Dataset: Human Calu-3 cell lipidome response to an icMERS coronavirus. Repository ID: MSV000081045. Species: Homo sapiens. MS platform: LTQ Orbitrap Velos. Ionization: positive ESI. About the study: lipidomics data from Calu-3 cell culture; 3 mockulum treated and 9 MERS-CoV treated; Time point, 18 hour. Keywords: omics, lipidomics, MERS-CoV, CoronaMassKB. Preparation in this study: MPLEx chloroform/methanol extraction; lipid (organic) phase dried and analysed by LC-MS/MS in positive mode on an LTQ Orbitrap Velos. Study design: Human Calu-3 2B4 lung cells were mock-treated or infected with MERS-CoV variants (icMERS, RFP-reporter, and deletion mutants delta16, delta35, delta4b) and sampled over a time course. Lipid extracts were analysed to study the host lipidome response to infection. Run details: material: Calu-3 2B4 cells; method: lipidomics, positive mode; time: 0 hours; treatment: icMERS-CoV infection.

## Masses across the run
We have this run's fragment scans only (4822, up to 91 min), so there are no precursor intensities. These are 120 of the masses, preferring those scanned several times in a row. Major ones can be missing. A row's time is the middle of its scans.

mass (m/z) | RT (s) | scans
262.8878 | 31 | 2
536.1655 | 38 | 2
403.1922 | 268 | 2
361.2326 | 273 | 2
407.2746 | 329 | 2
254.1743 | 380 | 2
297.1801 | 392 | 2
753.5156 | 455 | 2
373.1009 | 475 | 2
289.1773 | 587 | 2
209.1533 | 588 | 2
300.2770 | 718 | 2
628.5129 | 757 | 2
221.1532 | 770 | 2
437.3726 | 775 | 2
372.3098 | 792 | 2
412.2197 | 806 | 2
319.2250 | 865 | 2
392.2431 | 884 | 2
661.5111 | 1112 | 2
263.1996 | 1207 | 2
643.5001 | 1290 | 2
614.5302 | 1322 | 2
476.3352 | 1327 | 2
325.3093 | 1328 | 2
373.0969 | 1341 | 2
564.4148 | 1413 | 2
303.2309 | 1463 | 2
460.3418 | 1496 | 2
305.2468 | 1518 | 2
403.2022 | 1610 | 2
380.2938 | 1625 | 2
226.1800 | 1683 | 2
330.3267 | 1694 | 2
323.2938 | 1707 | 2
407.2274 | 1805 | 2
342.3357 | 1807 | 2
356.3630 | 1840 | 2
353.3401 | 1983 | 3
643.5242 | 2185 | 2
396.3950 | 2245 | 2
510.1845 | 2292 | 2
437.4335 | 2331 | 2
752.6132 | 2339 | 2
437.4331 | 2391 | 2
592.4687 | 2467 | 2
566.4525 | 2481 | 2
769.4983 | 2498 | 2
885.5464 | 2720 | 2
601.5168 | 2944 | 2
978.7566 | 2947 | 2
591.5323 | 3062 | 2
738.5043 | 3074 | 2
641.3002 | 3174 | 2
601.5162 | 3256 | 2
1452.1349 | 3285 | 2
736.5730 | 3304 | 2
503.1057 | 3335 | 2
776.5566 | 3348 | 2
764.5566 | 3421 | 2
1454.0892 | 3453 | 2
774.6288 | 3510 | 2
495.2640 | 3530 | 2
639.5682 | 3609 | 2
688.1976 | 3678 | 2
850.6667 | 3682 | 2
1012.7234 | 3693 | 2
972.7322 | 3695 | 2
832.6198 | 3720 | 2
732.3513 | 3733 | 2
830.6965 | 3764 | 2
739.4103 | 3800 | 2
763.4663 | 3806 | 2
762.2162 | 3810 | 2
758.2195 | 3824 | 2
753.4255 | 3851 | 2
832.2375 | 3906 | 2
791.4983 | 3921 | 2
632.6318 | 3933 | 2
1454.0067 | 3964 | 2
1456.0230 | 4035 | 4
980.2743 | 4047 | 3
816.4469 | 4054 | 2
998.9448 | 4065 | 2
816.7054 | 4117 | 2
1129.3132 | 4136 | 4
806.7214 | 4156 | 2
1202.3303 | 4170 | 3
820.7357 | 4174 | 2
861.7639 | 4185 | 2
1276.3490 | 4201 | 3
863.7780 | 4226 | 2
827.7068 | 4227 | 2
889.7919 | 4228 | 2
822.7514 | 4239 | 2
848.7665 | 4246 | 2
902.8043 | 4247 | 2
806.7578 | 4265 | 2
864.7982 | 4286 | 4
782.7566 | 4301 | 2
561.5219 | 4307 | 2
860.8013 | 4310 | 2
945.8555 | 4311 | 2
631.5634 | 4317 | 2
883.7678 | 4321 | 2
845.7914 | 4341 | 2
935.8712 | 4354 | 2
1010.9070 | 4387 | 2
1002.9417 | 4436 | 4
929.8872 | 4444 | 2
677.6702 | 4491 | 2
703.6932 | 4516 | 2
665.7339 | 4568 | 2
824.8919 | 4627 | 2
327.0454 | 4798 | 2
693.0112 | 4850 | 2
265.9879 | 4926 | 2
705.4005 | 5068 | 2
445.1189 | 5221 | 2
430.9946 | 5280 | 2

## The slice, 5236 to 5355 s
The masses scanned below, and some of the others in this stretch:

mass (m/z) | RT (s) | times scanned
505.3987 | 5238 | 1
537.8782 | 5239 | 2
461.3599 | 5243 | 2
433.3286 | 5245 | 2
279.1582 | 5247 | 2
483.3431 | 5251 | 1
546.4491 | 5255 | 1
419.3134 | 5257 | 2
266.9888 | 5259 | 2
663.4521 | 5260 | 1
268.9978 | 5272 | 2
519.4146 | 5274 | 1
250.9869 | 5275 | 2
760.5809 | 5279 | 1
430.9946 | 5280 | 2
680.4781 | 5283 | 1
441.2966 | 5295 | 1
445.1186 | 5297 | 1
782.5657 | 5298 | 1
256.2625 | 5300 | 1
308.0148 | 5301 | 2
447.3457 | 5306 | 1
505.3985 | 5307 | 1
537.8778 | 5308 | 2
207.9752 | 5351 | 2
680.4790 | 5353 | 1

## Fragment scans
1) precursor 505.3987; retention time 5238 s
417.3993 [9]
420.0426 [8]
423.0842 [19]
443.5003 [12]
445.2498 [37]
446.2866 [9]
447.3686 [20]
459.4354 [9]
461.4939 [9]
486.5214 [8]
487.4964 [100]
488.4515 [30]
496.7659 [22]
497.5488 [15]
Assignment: Tentative composition C30H53N2O4+. A better scan would help confirm this. Some main peaks are unassigned, so the spectrum may be mixed.

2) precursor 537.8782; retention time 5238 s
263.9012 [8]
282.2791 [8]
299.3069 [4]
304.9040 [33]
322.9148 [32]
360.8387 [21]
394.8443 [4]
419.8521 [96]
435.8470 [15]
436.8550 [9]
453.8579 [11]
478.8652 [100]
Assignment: Reads as inorganic or metal-containing ion. (p = 0.80)

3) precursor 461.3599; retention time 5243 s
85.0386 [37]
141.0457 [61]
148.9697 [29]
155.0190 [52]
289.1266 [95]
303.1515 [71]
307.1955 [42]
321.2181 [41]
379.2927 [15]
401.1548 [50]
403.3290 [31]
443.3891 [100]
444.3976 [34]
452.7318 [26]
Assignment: Tentative composition C29H49O4+. A better scan would help confirm this. Some main peaks are unassigned, so the spectrum may be mixed.

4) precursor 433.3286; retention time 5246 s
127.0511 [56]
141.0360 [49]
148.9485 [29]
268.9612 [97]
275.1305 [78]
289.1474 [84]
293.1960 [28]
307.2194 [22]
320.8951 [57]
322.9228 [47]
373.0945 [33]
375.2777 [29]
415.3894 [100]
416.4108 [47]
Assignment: Tentative composition C27H45O4+. A better scan would help confirm this. Some main peaks are unassigned, so the spectrum may be mixed.

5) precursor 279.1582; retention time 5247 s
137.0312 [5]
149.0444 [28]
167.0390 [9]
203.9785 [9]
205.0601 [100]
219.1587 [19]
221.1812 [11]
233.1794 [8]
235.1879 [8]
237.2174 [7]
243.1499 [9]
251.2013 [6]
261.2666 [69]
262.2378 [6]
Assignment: Ion formula C16H23O4+; adduct and structure open. A better scan would help confirm this. Some main peaks are unassigned, so the spectrum may be mixed.

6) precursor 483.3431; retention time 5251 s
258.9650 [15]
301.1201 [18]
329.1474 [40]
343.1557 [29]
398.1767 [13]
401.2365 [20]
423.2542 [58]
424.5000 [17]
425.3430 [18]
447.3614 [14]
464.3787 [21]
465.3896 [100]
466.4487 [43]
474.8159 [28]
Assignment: Tentative composition C29H48NaO4+. This ion alone may not settle the call.

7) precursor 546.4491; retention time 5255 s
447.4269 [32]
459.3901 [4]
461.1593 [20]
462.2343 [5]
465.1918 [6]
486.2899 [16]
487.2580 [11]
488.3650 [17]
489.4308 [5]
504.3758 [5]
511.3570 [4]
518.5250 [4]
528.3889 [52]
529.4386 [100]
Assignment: Tentative composition C34H60NO4+. A better scan would help confirm this. Some main peaks are unassigned, so the spectrum may be mixed.

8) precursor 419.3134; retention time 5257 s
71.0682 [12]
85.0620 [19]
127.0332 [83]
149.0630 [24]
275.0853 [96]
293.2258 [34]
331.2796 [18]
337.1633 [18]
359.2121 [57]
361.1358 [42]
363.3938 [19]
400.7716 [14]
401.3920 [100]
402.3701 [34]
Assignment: Ion formula C26H43O4+; adduct and structure open. A better scan would help confirm this. Some main peaks are unassigned, so the spectrum may be mixed.

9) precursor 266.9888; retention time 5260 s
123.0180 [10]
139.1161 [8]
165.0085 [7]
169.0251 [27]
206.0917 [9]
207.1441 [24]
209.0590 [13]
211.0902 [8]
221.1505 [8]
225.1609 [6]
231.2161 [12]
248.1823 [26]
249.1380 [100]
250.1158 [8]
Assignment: Reads as inorganic or metal-containing ion. A better scan would help confirm this. (p = 0.78)

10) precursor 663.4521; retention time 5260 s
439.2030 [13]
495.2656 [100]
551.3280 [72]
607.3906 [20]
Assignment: [M+H]+ of C42H63O4P; best candidate, uncertain: Tris(2,4-di-tert-butylphenyl)phosphate, CC(C)(C)c1ccc(OP(=O)(Oc2ccc(C(C)(C)C)cc2C(C)(C)C)Oc2ccc(C(C)(C)C)cc2C(C)(C)C)c(C(C)(C)C)c1. (p = 0.54). Class: Organic phosphoric acids and derivatives.
Candidates for C42H63O4P [M+H]+, with the chance of each:
Tris(2,4-di-tert-butylphenyl)phosphate, CC(C)(C)c1ccc(OP(=O)(Oc2ccc(C(C)(C)C)cc2C(C)(C)C)Oc2ccc(C(C)(C)C)cc2C(C)(C)C)c(C(C)(C)C)c1 0.54
tris(3,5-ditert-butylphenyl) phosphate, CC(C)(C)c1cc(OP(=O)(Oc2cc(C(C)(C)C)cc(C(C)(C)C)c2)Oc2cc(C(C)(C)C)cc(C(C)(C)C)c2)cc(C(C)(C)C)c1 0.04
other 0.42
Peak assignments:
439.2030 C26H32O4P+
495.2656 C30H40O4P+ (loss of C12H24)
551.3280 C34H48O4P+ (loss of C8H16)
607.3906 C38H56O4P+ (loss of C4H8)

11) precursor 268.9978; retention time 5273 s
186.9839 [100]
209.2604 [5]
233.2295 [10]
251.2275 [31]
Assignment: Reads as salt cluster ion (C6H9O6Na4+). A better scan would help confirm this. (p = 0.95)

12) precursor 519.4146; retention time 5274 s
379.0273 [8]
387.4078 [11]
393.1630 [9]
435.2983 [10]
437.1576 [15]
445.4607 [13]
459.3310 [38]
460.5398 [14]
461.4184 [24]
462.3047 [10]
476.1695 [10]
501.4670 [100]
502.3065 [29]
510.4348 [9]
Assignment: Tentative composition C31H55N2O4+. A better scan would help confirm this.

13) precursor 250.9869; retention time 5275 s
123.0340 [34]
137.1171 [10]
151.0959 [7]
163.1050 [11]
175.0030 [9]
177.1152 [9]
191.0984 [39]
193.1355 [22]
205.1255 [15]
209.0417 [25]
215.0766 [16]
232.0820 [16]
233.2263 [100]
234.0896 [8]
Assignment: Reads as inorganic or metal-containing ion. A better scan would help confirm this. (p = 0.78)

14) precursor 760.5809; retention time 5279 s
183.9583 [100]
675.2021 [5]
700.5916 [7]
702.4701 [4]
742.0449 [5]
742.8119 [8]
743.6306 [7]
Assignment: Ion formula C42H83NO8P+; adduct and structure open. A better scan would help confirm this. Some main peaks are unassigned, so the spectrum may be mixed.

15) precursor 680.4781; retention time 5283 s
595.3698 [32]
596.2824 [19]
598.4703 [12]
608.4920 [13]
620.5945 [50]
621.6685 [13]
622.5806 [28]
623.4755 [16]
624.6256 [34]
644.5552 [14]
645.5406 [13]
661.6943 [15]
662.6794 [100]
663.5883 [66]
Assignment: Tentative composition C42H67NO4P+. This ion alone may not settle the call. Some main peaks are unassigned, so the spectrum may be mixed.

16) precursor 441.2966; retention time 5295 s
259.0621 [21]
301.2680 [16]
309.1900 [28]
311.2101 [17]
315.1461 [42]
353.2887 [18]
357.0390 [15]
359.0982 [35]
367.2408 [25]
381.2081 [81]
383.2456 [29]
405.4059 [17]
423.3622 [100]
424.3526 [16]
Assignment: Tentative composition C26H42NaO4+. This ion alone may not settle the call. Some main peaks are unassigned, so the spectrum may be mixed.

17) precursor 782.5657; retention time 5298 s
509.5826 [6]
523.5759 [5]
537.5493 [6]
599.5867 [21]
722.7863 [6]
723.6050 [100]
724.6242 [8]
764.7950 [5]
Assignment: Tentative composition C42H82NNaO8P+. This ion alone may not settle the call.

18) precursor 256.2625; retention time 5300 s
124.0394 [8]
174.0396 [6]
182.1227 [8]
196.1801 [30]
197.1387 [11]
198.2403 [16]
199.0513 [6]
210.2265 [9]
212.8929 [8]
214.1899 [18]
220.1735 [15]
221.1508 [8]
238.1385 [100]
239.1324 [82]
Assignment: Tentative composition C16H34NO+. Some main peaks are unassigned, so the spectrum may be mixed.

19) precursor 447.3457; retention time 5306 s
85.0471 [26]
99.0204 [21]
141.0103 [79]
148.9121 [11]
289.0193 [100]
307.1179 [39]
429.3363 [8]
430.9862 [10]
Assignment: Tentative composition C28H47O4+. A better scan would help confirm this. Some main peaks are unassigned, so the spectrum may be mixed.

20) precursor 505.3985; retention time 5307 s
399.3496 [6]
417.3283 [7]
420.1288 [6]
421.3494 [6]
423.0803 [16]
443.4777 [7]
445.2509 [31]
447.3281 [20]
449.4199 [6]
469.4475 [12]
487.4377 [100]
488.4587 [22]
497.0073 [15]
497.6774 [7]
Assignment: Tentative composition C30H53N2O4+. A better scan would help confirm this. Some main peaks are unassigned, so the spectrum may be mixed.

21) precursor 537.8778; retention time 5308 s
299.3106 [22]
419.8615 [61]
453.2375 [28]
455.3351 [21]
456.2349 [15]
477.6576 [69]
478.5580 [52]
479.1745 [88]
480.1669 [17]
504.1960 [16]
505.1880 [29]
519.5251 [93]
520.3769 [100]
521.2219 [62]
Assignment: Reads as inorganic or metal-containing ion. A better scan would help confirm this. (p = 0.78)

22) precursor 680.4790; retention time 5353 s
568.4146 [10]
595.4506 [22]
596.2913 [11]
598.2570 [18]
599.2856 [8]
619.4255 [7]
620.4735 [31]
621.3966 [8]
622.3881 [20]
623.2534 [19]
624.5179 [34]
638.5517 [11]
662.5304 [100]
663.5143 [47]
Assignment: Tentative composition C42H67NO4P+. This ion alone may not settle the call.

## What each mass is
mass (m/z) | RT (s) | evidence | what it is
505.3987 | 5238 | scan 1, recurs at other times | tentatively C30H53N2O4+ (the spectrum may be mixed) (perhaps background, or a peak's tail)
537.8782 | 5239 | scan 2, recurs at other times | probably an inorganic or metal-containing ion (perhaps background, or a peak's tail)
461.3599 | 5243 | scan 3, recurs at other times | tentatively C29H49O4+ (the spectrum may be mixed) (perhaps background, or a peak's tail)
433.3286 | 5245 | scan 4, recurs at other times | tentatively C27H45O4+ (the spectrum may be mixed) (perhaps background, or a peak's tail)
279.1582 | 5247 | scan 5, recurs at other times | probably C16H23O4+ (the spectrum may be mixed) (perhaps background, or a peak's tail)
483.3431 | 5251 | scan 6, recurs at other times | tentatively C29H48NaO4+ (perhaps background, or a peak's tail)
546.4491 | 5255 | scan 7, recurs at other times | tentatively C34H60NO4+ (the spectrum may be mixed) (perhaps background, or a peak's tail)
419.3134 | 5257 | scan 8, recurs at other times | probably C26H43O4+ (the spectrum may be mixed) (perhaps background, or a peak's tail)
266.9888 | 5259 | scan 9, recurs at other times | probably an inorganic or metal-containing ion (perhaps background, or a peak's tail)
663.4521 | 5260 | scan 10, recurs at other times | tentatively Tris(2,4-di-tert-butylphenyl)phosphate, C42H63O4P [M+H]+, usually a lab contaminant (perhaps background, or a peak's tail)
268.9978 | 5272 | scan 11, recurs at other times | probably a salt cluster ion (perhaps background, or a peak's tail)
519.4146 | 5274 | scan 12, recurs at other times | tentatively C31H55N2O4+ (perhaps background, or a peak's tail)
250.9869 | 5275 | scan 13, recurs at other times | probably an inorganic or metal-containing ion (perhaps background, or a peak's tail)
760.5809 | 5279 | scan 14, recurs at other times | probably C42H83NO8P+ (the spectrum may be mixed) (perhaps background, or a peak's tail)
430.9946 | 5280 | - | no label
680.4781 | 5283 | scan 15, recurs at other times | tentatively C42H67NO4P+ (the spectrum may be mixed) (perhaps background, or a peak's tail)
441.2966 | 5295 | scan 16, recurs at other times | tentatively C26H42NaO4+ (the spectrum may be mixed) (perhaps background, or a peak's tail)
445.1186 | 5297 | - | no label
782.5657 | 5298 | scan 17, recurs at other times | tentatively C42H82NNaO8P+ (perhaps background, or a peak's tail)
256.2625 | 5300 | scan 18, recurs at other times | tentatively C16H34NO+ (the spectrum may be mixed) (perhaps background, or a peak's tail)
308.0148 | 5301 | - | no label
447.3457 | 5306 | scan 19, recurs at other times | tentatively C28H47O4+ (the spectrum may be mixed) (perhaps background, or a peak's tail)
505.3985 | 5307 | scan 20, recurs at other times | tentatively C30H53N2O4+ (the spectrum may be mixed) (perhaps background, or a peak's tail)
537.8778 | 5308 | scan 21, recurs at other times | probably an inorganic or metal-containing ion (perhaps background, or a peak's tail)
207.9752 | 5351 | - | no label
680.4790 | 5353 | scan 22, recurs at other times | tentatively C42H67NO4P+ (perhaps background, or a peak's tail)